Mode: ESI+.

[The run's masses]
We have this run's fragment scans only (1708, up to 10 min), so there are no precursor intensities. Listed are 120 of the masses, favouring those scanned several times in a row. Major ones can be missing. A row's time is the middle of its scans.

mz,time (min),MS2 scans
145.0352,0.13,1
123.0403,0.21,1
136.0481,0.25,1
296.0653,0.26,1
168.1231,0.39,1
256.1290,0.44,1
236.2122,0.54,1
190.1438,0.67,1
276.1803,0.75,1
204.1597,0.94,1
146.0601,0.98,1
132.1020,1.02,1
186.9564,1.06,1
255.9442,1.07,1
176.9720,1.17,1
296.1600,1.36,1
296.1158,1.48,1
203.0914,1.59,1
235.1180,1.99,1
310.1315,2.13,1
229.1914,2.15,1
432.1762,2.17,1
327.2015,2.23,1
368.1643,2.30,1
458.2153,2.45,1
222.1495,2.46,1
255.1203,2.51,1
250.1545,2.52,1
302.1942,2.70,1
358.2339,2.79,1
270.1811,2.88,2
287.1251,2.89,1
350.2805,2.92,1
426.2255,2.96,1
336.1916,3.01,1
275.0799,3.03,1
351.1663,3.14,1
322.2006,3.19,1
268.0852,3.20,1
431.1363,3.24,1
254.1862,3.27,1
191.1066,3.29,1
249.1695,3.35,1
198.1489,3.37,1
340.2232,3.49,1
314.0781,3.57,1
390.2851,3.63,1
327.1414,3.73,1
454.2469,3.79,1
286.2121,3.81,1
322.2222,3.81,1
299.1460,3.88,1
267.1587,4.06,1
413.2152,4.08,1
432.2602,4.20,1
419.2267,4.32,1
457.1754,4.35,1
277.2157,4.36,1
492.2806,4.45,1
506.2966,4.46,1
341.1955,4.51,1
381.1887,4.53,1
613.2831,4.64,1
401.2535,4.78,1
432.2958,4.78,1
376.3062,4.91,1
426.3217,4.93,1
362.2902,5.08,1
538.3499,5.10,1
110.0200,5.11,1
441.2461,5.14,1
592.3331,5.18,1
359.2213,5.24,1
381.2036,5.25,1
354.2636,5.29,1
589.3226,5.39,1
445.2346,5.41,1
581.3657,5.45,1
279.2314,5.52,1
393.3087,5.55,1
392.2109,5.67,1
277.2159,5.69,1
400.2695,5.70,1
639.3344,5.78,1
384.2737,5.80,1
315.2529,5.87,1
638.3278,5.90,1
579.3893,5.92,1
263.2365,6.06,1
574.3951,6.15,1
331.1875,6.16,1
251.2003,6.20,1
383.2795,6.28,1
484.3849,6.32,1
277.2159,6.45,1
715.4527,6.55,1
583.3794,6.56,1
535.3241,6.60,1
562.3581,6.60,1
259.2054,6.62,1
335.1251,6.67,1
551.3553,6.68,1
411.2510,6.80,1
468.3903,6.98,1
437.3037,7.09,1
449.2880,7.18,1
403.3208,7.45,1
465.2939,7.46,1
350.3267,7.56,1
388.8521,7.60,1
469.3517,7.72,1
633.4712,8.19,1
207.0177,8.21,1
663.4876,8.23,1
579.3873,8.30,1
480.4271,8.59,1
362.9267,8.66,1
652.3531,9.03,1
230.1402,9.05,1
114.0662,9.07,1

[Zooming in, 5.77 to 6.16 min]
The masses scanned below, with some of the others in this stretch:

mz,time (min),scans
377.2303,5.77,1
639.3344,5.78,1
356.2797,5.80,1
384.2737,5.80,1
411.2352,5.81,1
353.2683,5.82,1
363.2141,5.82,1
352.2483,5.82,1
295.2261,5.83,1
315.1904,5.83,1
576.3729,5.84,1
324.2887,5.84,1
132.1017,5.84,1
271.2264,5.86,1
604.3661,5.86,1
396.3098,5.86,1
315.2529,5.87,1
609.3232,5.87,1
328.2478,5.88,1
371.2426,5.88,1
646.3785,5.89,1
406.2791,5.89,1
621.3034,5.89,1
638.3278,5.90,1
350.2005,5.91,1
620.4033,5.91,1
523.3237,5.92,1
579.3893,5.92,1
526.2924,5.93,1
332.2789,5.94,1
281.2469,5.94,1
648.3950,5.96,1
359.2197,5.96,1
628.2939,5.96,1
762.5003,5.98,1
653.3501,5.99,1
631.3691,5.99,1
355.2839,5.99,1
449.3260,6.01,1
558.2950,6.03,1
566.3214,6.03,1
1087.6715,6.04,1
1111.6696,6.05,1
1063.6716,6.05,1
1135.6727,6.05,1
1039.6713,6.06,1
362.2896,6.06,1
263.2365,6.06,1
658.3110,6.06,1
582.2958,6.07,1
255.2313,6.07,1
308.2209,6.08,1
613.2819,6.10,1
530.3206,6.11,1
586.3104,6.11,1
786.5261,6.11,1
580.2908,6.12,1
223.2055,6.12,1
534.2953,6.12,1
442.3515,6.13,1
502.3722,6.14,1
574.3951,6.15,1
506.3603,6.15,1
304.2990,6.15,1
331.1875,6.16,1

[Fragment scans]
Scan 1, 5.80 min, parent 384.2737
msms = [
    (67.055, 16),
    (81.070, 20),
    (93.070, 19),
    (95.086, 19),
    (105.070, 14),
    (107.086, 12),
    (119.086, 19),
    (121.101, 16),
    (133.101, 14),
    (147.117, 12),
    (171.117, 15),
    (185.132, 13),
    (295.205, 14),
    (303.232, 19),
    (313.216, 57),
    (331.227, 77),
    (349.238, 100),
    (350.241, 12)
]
Likely formula C21H34O5 ([M+NH4]+, ion C21H38NO5+). Confidence 0.98.
Structure candidates for C21H34O5 [M+NH4]+, most likely first: O=C(O)CCCCCCC1C(=O)CC(O)C1C=CC(O)CC1CCCC1 (0.07) | C=CC(O)(CC=CC1C(O)CC(=O)C1CCCCCCC(=O)O)CCC (0.06) | Isomuronic acid, CC(=O)CCCCCCCCCCCCCC1OC(=O)C(C)=C1C(=O)O (0.03) | other (0.84)
Assigned peaks: 67.055 C5H7+ | 81.070 C6H9+ | 93.070 C7H9+ | 95.086 C7H11+ | 105.070 C8H9+ | 107.086 C8H11+ | 119.086 C9H11+ | 121.101 C9H13+ | 133.101 C10H13+ | 147.117 C11H15+ | 171.117 C13H15+ | 185.132 C14H17+ | 295.205 C21H27O+ | 303.232 C20H31O2+ | 313.216 C21H29O2+ | 331.227 C21H31O3+ loss of 2 H2O + NH3 | 349.238 C21H33O4+ loss of H2O + NH3

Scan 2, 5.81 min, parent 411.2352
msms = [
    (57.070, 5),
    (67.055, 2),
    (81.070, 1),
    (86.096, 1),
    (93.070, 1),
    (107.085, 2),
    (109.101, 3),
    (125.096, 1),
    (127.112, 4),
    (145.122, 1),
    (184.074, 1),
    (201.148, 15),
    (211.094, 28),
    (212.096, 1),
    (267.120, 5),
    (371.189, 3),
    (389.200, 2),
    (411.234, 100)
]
Best ion formula, uncertain: C20H36NaO7+.
Assigned peaks: 57.070 C4H9+ | 67.055 C5H7+ | 81.070 C6H9+ | 93.070 C7H9+ | 107.085 C8H11+ | 109.101 C8H13+ | 125.096 C8H13O+ | 127.112 C8H15O+ | 145.122 C8H17O2+ | 201.148 C11H21O3+ | 211.094 C9H16NaO4+ | 267.120 C12H20NaO5+ | 411.234 C20H36NaO7+ (precursor)

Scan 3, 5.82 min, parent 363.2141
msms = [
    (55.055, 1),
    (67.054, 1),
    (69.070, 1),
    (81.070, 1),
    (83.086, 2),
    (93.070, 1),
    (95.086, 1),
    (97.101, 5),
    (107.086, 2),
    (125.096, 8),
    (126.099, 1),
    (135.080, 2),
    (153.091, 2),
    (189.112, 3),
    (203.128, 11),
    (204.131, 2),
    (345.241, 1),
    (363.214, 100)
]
The ion is C19H32NaO5+. This ion alone may not settle the call. Confidence 0.93.
Assigned peaks: 55.055 C4H7+ | 67.054 C5H7+ | 69.070 C5H9+ | 81.070 C6H9+ | 83.086 C6H11+ | 93.070 C7H9+ | 95.086 C7H11+ | 97.101 C7H13+ | 107.086 C8H11+ | 125.096 C8H13O+ | 135.080 C9H11O+ | 153.091 C9H13O2+ | 189.112 C9H17O4+ | 203.128 C10H19O4+ | 363.214 C19H32NaO5+ (precursor)

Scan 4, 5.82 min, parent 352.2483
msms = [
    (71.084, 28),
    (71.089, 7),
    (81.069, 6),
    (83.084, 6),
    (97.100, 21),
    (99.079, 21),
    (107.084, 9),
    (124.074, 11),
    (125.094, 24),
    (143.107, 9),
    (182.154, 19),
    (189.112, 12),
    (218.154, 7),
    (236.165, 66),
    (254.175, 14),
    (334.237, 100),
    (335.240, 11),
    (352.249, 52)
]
The ion is C20H34NO4+. Confidence 0.99. Likely class: Fatty Acyls.
Assigned peaks: 143.107 C8H15O2+ | 182.154 C11H20NO+ | 189.112 C9H17O4+ | 218.154 C14H20NO+ | 236.165 C14H22NO2+ | 254.175 C14H24NO3+ loss of C6H10O | 334.237 C20H32NO3+ loss of H2O | 352.249 C20H34NO4+ (precursor)

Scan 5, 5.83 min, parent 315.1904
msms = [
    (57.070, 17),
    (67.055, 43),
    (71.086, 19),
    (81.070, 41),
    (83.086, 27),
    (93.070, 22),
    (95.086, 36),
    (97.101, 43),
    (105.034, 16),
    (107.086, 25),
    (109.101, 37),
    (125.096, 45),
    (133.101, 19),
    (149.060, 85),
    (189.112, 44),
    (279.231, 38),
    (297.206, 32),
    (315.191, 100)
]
Small ions: 133.101 C10H13+, 109.101 C8H13+, 107.086 C8H11+, 97.101 C7H13+, 95.086 C7H11+, 93.070 C7H9+, 83.086 C6H11+, 81.070 C6H9+, 71.086 C5H11+, 67.055 C5H7+, 57.070 C4H9+. Ranked ion formulas (unconfirmed): C15H27N2O5+, score 0.17. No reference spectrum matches.

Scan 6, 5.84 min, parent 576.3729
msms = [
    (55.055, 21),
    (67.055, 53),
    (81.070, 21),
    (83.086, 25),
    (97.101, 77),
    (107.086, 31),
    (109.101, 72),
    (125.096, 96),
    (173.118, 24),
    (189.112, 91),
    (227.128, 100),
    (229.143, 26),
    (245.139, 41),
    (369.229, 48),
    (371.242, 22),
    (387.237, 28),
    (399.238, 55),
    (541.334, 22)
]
Best ion formula, uncertain: C29H54NO10+.
Assigned peaks: 55.055 C4H7+ | 67.055 C5H7+ | 81.070 C6H9+ | 83.086 C6H11+ | 97.101 C7H13+ | 107.086 C8H11+ | 109.101 C8H13+ | 125.096 C8H13O+ | 173.118 C9H17O3+ | 189.112 C9H17O4+ | 227.128 C12H19O4+ | 229.143 C12H21O4+ | 245.139 C12H21O5+ | 369.229 C20H33O6+ | 371.242 C20H35O6+ | 387.237 C20H35O7+ | 399.238 C21H35O7+

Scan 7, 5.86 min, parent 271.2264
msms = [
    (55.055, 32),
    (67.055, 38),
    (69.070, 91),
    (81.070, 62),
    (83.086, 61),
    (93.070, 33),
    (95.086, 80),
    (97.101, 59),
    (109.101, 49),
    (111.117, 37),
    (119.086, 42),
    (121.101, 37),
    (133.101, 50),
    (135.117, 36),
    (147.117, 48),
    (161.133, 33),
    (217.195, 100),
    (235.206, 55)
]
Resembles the [M+H]+ spectrum of Nephrosteranic acid (CCCCCCCCCCCC1OC(=O)C(C)C1C(=O)O, m/z 299.2217); the precursor differs by -CO. Ion C16H31O3+, neutral C16H30O3. The link is tentative.
Assigned peaks: 55.055 C4H7+ | 67.055 C5H7+ | 69.070 C5H9+ | 81.070 C6H9+ | 83.086 C6H11+ | 93.070 C7H9+ | 95.086 C7H11+ | 97.101 C7H13+ | 109.101 C8H13+ | 119.086 C9H11+ | 121.101 C9H13+ | 133.101 C10H13+ | 135.117 C10H15+ | 147.117 C11H15+ | 217.195 C16H25+ loss of 3 H2O | 235.206 C16H27O+ loss of 2 H2O

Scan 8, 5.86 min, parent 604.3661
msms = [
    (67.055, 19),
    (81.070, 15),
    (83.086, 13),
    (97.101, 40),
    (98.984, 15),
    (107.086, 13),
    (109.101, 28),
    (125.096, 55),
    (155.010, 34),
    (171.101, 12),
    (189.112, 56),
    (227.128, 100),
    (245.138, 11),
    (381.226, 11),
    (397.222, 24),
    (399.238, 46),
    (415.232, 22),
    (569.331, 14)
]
Best ion formula, uncertain: C30H54NO11+.
Assigned peaks: 67.055 C5H7+ | 81.070 C6H9+ | 83.086 C6H11+ | 97.101 C7H13+ | 107.086 C8H11+ | 109.101 C8H13+ | 125.096 C8H13O+ | 171.101 C9H15O3+ | 189.112 C9H17O4+ | 227.128 C12H19O4+ | 245.138 C12H21O5+ | 381.226 C21H33O6+ | 397.222 C21H33O7+ | 399.238 C21H35O7+ | 415.232 C21H35O8+ | 569.331 C30H49O10+ loss of H2O + NH3

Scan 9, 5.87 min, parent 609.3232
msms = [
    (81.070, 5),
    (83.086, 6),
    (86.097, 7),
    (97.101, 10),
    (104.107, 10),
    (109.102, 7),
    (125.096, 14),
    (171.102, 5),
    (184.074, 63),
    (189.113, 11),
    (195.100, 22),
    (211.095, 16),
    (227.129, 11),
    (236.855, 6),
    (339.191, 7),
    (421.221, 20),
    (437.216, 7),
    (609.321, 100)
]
Small ions: 171.102 C9H15O3+, 109.102 C8H13+, 104.107 C5H14NO+, 97.101 C7H13+, 86.097 C5H12N+, 83.086 C6H11+, 81.070 C6H9+. Often a marker: 104.107 (choline); isomers are possible. Formula: undetermined. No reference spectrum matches.

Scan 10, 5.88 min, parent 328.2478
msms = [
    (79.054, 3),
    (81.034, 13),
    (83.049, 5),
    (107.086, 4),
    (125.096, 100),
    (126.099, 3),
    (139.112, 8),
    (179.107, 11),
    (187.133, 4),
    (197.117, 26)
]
Likely formula C18H30O4 ([M+NH4]+, ion C18H34NO4+). Confidence 0.95.
Assigned peaks: 81.034 C5H5O+ | 83.049 C5H7O+ | 125.096 C8H13O+ | 139.112 C9H15O+ | 179.107 C11H15O2+ | 197.117 C11H17O3+

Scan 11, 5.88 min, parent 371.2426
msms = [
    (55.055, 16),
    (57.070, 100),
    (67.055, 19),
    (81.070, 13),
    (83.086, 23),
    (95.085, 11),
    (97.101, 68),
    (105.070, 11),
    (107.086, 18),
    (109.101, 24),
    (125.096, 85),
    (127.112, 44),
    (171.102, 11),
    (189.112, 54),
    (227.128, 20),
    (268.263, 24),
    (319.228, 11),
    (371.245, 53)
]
Best ion formula, uncertain: C20H35O6+. Confidence 0.88.
Assigned peaks: 55.055 C4H7+ | 57.070 C4H9+ | 67.055 C5H7+ | 81.070 C6H9+ | 83.086 C6H11+ | 95.085 C7H11+ | 97.101 C7H13+ | 105.070 C8H9+ | 107.086 C8H11+ | 109.101 C8H13+ | 125.096 C8H13O+ | 127.112 C8H15O+ | 171.102 C9H15O3+ | 189.112 C9H17O4+ | 227.128 C12H19O4+ | 371.245 C20H35O6+ (precursor)

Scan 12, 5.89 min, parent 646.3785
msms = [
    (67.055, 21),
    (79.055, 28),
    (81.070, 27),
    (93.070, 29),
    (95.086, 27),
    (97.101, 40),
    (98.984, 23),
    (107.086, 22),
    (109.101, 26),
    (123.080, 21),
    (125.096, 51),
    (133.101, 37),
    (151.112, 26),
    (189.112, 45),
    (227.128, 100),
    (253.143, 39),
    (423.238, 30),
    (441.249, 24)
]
Ranked ion formulas (unconfirmed): C32H56NO12+, score 0.53. If right, neutral C32H52O12, [M+NH4]+. Under C32H56NO12+: fragment formulas: 441.249 C23H37O8+, 423.238 C23H35O7+, 253.143 C14H21O4+, 227.128 C12H19O4+, 189.112 C9H17O4+, 151.112 C10H15O+, 133.101 C10H13+, 125.096 C8H13O+, 123.080 C8H11O+, 109.101 C8H13+, 107.086 C8H11+, 97.101 C7H13+, 95.086 C7H11+, 93.070 C7H9+, 81.070 C6H9+, 79.055 C6H7+, 67.055 C5H7+. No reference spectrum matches.

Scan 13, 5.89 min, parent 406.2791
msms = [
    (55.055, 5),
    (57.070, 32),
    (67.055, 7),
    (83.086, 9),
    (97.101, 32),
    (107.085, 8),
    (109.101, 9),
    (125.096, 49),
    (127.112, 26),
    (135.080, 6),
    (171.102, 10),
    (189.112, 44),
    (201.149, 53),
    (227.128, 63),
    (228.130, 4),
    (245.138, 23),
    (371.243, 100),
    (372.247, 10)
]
Best ion formula, uncertain: C20H40NO7+.
Assigned peaks: 55.055 C4H7+ | 57.070 C4H9+ | 67.055 C5H7+ | 83.086 C6H11+ | 97.101 C7H13+ | 107.085 C8H11+ | 109.101 C8H13+ | 125.096 C8H13O+ | 127.112 C8H15O+ | 135.080 C9H11O+ | 171.102 C9H15O3+ | 189.112 C9H17O4+ | 201.149 C11H21O3+ | 245.138 C12H21O5+ | 371.243 C20H35O6+ loss of H2O + NH3

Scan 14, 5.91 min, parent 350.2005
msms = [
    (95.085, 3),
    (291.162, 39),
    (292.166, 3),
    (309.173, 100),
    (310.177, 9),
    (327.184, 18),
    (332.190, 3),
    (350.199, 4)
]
Formula: undetermined. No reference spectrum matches.

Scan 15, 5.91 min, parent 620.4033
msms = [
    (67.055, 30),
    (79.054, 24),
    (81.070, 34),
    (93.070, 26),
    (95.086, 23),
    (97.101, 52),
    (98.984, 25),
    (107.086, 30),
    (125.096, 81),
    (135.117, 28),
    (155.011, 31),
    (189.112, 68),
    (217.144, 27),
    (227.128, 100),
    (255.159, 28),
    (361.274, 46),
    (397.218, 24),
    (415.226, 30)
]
Small ions: 135.117 C10H15+, 107.086 C8H11+, 97.101 C7H13+, 95.086 C7H11+, 93.070 C7H9+, 81.070 C6H9+, 79.054 C6H7+, 67.055 C5H7+. Formula: undetermined. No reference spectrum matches.

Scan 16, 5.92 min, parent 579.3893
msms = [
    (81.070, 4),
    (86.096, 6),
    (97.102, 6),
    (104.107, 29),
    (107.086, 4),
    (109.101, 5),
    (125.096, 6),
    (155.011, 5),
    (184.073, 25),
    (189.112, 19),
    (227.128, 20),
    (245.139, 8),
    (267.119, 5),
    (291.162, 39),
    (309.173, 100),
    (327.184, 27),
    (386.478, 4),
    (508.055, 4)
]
Small ions: 125.096 C8H13O+, 109.101 C8H13+, 104.107 C5H14NO+, 97.102 C7H13+, 86.096 C5H12N+. Often a marker: 104.107 (choline); isomers are possible. Formula: undetermined. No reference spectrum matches.

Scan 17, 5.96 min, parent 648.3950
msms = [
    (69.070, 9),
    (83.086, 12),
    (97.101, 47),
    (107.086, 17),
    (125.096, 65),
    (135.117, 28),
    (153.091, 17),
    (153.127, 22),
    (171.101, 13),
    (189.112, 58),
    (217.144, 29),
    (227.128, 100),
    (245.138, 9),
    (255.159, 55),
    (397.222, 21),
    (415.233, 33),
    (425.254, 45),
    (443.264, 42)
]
Best ion formula, uncertain: C32H58NO12+.
Assigned peaks: 69.070 C5H9+ | 83.086 C6H11+ | 97.101 C7H13+ | 107.086 C8H11+ | 125.096 C8H13O+ | 135.117 C10H15+ | 153.091 C9H13O2+ | 153.127 C10H17O+ | 171.101 C9H15O3+ | 189.112 C9H17O4+ | 217.144 C11H21O4+ | 227.128 C12H19O4+ | 245.138 C12H21O5+ | 255.159 C14H23O4+ | 397.222 C21H33O7+ | 415.233 C21H35O8+ | 425.254 C23H37O7+ | 443.264 C23H39O8+

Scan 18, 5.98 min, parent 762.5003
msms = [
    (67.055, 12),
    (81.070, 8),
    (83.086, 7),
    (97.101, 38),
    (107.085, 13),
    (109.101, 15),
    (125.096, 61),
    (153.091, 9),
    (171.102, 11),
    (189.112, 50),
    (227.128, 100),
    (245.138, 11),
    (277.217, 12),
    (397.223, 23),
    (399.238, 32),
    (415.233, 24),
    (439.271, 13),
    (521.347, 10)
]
Likely formula C39H68O13 ([M+NH4]+, ion C39H72NO13+). Confidence 0.73.
Assigned peaks: 67.055 C5H7+ | 81.070 C6H9+ | 83.086 C6H11+ | 97.101 C7H13+ | 107.085 C8H11+ | 109.101 C8H13+ | 125.096 C8H13O+ | 153.091 C9H13O2+ | 171.102 C9H15O3+ | 189.112 C9H17O4+ | 227.128 C12H19O4+ | 245.138 C12H21O5+ | 277.217 C18H29O2+ | 397.223 C21H33O7+ | 399.238 C21H35O7+ | 415.233 C21H35O8+ | 439.271 C24H39O7+

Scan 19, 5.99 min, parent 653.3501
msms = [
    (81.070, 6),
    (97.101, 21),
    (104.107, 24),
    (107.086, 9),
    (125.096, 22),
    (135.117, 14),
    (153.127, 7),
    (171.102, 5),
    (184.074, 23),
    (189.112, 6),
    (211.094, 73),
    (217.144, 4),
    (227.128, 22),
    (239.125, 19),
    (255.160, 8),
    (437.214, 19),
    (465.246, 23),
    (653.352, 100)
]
Small ions: 171.102 C9H15O3+, 135.117 C10H15+, 125.096 C8H13O+, 107.086 C8H11+, 104.107 C5H14NO+, 97.101 C7H13+, 81.070 C6H9+. Often a marker: 104.107 (choline); isomers are possible. Formula: undetermined. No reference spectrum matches.

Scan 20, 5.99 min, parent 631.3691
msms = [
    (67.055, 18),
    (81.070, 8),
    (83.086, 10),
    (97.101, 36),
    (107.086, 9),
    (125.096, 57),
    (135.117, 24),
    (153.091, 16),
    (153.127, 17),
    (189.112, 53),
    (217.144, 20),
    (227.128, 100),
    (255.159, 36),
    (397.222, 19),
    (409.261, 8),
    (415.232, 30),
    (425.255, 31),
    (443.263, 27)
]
Best ion formula, uncertain: C32H55O12+.
Assigned peaks: 67.055 C5H7+ | 81.070 C6H9+ | 83.086 C6H11+ | 97.101 C7H13+ | 107.086 C8H11+ | 125.096 C8H13O+ | 135.117 C10H15+ | 153.091 C9H13O2+ | 153.127 C10H17O+ | 189.112 C9H17O4+ | 217.144 C11H21O4+ | 227.128 C12H19O4+ | 255.159 C14H23O4+ | 397.222 C21H33O7+ | 409.261 C23H37O6+ | 415.232 C21H35O8+ | 425.255 C23H37O7+ | 443.263 C23H39O8+

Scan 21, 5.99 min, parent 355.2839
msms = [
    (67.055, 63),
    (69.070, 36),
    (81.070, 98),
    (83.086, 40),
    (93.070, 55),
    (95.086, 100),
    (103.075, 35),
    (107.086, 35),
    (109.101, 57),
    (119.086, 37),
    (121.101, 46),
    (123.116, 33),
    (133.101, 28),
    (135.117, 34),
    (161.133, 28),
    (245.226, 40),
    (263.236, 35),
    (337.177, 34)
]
Likely formula C21H38O4 ([M+H]+, ion C21H39O4+). Confidence 0.94.
Assigned peaks: 67.055 C5H7+ | 69.070 C5H9+ | 81.070 C6H9+ | 83.086 C6H11+ | 93.070 C7H9+ | 95.086 C7H11+ | 103.075 C5H11O2+ | 107.086 C8H11+ | 109.101 C8H13+ | 119.086 C9H11+ | 121.101 C9H13+ | 123.116 C9H15+ | 133.101 C10H13+ | 135.117 C10H15+ | 161.133 C12H17+ | 245.226 C18H29+ | 263.236 C18H31O+ loss of C3H8O3

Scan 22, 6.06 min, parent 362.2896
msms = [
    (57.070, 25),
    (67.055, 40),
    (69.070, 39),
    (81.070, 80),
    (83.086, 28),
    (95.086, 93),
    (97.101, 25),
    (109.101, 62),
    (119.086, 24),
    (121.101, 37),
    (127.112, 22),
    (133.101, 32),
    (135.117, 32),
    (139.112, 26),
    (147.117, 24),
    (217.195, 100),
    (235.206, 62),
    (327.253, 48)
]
The ion is C19H40NO5+. Confidence 0.99.
Assigned peaks: 57.070 C4H9+ | 67.055 C5H7+ | 69.070 C5H9+ | 81.070 C6H9+ | 83.086 C6H11+ | 95.086 C7H11+ | 97.101 C7H13+ | 109.101 C8H13+ | 119.086 C9H11+ | 121.101 C9H13+ | 127.112 C8H15O+ | 133.101 C10H13+ | 135.117 C10H15+ | 139.112 C9H15O+ | 147.117 C11H15+ | 217.195 C16H25+ | 235.206 C16H27O+ | 327.253 C19H35O4+ loss of H2O + NH3

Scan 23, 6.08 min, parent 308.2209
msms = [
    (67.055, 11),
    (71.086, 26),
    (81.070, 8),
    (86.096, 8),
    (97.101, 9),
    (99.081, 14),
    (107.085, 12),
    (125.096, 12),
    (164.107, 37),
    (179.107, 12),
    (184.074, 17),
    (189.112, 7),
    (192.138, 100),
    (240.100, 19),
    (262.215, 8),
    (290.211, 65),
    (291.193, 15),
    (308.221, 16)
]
The ion is C18H30NO3+. Confidence 0.99.
Assigned peaks: 67.055 C5H7+ | 71.086 C5H11+ | 81.070 C6H9+ | 86.096 C5H12N+ | 97.101 C7H13+ | 99.081 C6H11O+ | 107.085 C8H11+ | 125.096 C8H13O+ | 164.107 C10H14NO+ | 179.107 C11H15O2+ | 192.138 C12H18NO+ | 262.215 C17H28NO+ loss of CH2O2 | 290.211 C18H28NO2+ loss of H2O | 308.221 C18H30NO3+ (precursor)

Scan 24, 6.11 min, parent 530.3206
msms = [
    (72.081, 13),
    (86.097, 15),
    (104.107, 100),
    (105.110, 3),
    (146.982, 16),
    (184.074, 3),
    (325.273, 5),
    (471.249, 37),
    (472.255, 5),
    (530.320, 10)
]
Tentatively the lipid LPC 17:1 (C25H50NO7P, [M+Na]+). Confidence 0.66.
Assigned peaks: 72.081 C4H10N+ | 86.097 C5H12N+ | 104.107 C5H14NO+ | 146.982 C2H5NaO4P+ | 471.249 C22H41NaO7P+ loss of C3H9N | 530.320 C25H50NNaO7P+ (precursor)

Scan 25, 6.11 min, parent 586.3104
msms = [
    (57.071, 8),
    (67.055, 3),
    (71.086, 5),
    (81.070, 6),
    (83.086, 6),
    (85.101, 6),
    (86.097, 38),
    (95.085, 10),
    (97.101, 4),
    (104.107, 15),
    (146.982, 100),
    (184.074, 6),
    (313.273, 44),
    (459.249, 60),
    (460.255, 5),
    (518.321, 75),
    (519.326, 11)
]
Small ions: 104.107 C5H14NO+, 95.085 C7H11+, 86.097 C5H12N+, 85.101 C6H13+, 83.086 C6H11+, 81.070 C6H9+, 71.086 C5H11+, 57.071 C4H9+. Often a marker: 104.107 (choline); isomers are possible. Formula: undetermined. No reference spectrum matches.

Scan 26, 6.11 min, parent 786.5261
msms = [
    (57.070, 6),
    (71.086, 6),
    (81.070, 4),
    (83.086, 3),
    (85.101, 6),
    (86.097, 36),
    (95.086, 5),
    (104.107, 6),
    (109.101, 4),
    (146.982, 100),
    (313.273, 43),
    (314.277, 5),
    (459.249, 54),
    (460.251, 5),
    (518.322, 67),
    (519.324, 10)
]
Small ions: 104.107 C5H14NO+, 95.086 C7H11+, 86.097 C5H12N+, 85.101 C6H13+, 71.086 C5H11+, 57.070 C4H9+. Formula: undetermined. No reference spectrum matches.

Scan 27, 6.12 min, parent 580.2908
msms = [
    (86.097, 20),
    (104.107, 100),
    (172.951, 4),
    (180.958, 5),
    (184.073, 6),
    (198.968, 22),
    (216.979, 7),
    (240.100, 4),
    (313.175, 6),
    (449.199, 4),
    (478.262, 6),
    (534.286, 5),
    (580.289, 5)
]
Best ion formula, uncertain: C28H47NNaO8S+. This ion alone may not settle the call. Confidence 0.51.
Assigned peaks: 86.097 C5H12N+ | 104.107 C5H14NO+ | 198.968 C5H4NaO5S+ | 216.979 C5H6NaO6S+ | 240.100 C13H15NNaO2+ | 449.199 C22H34NaO6S+ | 534.286 C27H45NNaO6S+ loss of CH2O2 | 580.289 C28H47NNaO8S+ (precursor)

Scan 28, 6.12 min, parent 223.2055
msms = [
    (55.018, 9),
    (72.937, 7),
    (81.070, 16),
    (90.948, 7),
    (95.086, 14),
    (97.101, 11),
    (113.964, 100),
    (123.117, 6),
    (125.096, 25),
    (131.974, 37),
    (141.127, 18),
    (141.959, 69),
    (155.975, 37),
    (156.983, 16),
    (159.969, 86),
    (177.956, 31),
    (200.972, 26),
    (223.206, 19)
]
Likely formula C15H26O ([M+H]+, ion C15H27O+). Some main peaks are unassigned, so the spectrum may be mixed.

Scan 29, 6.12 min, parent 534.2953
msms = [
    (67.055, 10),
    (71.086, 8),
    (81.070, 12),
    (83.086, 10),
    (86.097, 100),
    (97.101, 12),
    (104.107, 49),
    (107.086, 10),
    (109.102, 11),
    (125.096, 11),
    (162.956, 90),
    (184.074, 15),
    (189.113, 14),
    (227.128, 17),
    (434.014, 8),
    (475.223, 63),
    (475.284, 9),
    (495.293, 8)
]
Likely formula C24H50NO7P ([M+K]+, ion C24H50KNO7P+). Confidence 0.94. Likely class: Glycerophospholipids.
Assigned peaks: 67.055 C5H7+ | 71.086 C5H11+ | 81.070 C6H9+ | 83.086 C6H11+ | 86.097 C5H12N+ | 97.101 C7H13+ | 104.107 C5H14NO+ | 107.086 C8H11+ | 109.102 C8H13+ | 125.096 C8H13O+ | 162.956 C2H5KO4P+ | 189.113 C9H17O4+ | 227.128 C12H19O4+ | 475.223 C21H41KO7P+ loss of C3H9N

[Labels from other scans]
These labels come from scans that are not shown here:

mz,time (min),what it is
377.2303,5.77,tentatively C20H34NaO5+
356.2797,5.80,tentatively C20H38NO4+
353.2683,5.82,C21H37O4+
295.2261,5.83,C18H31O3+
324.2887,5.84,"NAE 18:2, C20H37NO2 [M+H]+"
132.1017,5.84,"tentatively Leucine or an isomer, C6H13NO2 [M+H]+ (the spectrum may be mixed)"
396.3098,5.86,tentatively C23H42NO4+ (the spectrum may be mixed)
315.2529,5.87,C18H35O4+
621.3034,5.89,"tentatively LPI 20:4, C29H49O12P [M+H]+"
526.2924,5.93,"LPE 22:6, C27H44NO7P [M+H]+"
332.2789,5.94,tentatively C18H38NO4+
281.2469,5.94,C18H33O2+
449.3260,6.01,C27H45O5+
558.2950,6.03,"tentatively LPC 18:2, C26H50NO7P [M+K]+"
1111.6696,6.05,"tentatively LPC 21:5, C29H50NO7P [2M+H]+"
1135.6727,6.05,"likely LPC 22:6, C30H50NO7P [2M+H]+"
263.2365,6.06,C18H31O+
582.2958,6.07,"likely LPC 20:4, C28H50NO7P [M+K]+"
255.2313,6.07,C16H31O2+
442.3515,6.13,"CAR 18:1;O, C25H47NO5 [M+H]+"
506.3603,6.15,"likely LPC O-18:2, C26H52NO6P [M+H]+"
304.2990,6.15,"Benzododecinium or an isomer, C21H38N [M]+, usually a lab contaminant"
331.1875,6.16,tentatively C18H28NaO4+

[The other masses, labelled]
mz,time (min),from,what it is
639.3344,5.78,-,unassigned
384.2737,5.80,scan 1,probably C21H34O5 [M+NH4]+
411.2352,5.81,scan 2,tentatively C20H36NaO7+
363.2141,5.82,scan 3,probably C19H32NaO5+
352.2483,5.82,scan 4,C20H34NO4+
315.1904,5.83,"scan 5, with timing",probably [M+2Na-H]+ of the molecule that gives 271.2264 (C16H30O3)
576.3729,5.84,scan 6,tentatively C29H54NO10+
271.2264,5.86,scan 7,probably C16H30O3 [M+H]+
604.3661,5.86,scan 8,tentatively C30H54NO11+
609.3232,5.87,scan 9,unassigned
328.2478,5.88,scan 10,probably C18H30O4 [M+NH4]+
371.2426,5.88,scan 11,tentatively C20H35O6+
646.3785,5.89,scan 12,unassigned
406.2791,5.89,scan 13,tentatively C20H40NO7+
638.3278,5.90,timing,probably [M+NH4]+ of the molecule that gives 621.3034 (tentatively LPI 20:4)
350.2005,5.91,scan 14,unassigned
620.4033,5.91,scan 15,unassigned
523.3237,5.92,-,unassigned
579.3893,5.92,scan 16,unassigned
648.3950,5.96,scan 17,tentatively C32H58NO12+
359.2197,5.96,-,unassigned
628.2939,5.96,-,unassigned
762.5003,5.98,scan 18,probably C39H68O13 [M+NH4]+
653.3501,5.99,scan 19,unassigned
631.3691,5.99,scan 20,tentatively C32H55O12+
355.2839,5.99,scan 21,probably C21H38O4 [M+H]+
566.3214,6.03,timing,probably [M+Na]+ of the molecule that gives 582.2958 (likely LPC 20:4)
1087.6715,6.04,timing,probably [2M+H]+ of the molecule that gives 582.2958 (likely LPC 20:4)
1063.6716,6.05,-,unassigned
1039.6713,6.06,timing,probably [2M+H]+ of the molecule that gives 558.2950 (tentatively LPC 18:2)
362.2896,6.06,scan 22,C19H40NO5+
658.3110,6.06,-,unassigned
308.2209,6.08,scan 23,C18H30NO3+
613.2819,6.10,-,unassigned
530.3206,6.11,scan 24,"tentatively LPC 17:1, C25H50NO7P [M+Na]+, often an added standard"
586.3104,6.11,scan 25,unassigned
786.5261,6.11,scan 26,unassigned
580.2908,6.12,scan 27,tentatively C28H47NNaO8S+
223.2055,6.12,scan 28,probably C15H26O [M+H]+ (the spectrum may be mixed)
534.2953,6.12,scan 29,probably C24H50NO7P [M+K]+
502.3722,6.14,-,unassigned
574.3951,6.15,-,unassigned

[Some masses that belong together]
- At 5.86 min, 2 masses probably come from one molecule, C16H30O3: 271.2264 [M+H]+ and 315.1904 [M+2Na-H]+.
- At 5.89 min, 2 masses probably come from one molecule, tentatively LPI 20:4 (C29H49O12P): 621.3034 [M+H]+ and 638.3278 [M+NH4]+.
- At 6.03 min, 2 masses probably come from one molecule, tentatively LPC 18:2 (C26H50NO7P): 558.2950 [M+K]+ and 1039.6713 [2M+H]+.
- At 6.07 min, 3 masses probably come from one molecule, likely LPC 20:4 (C28H50NO7P): 582.2958 [M+K]+, 566.3214 [M+Na]+ and 1087.6715 [2M+H]+.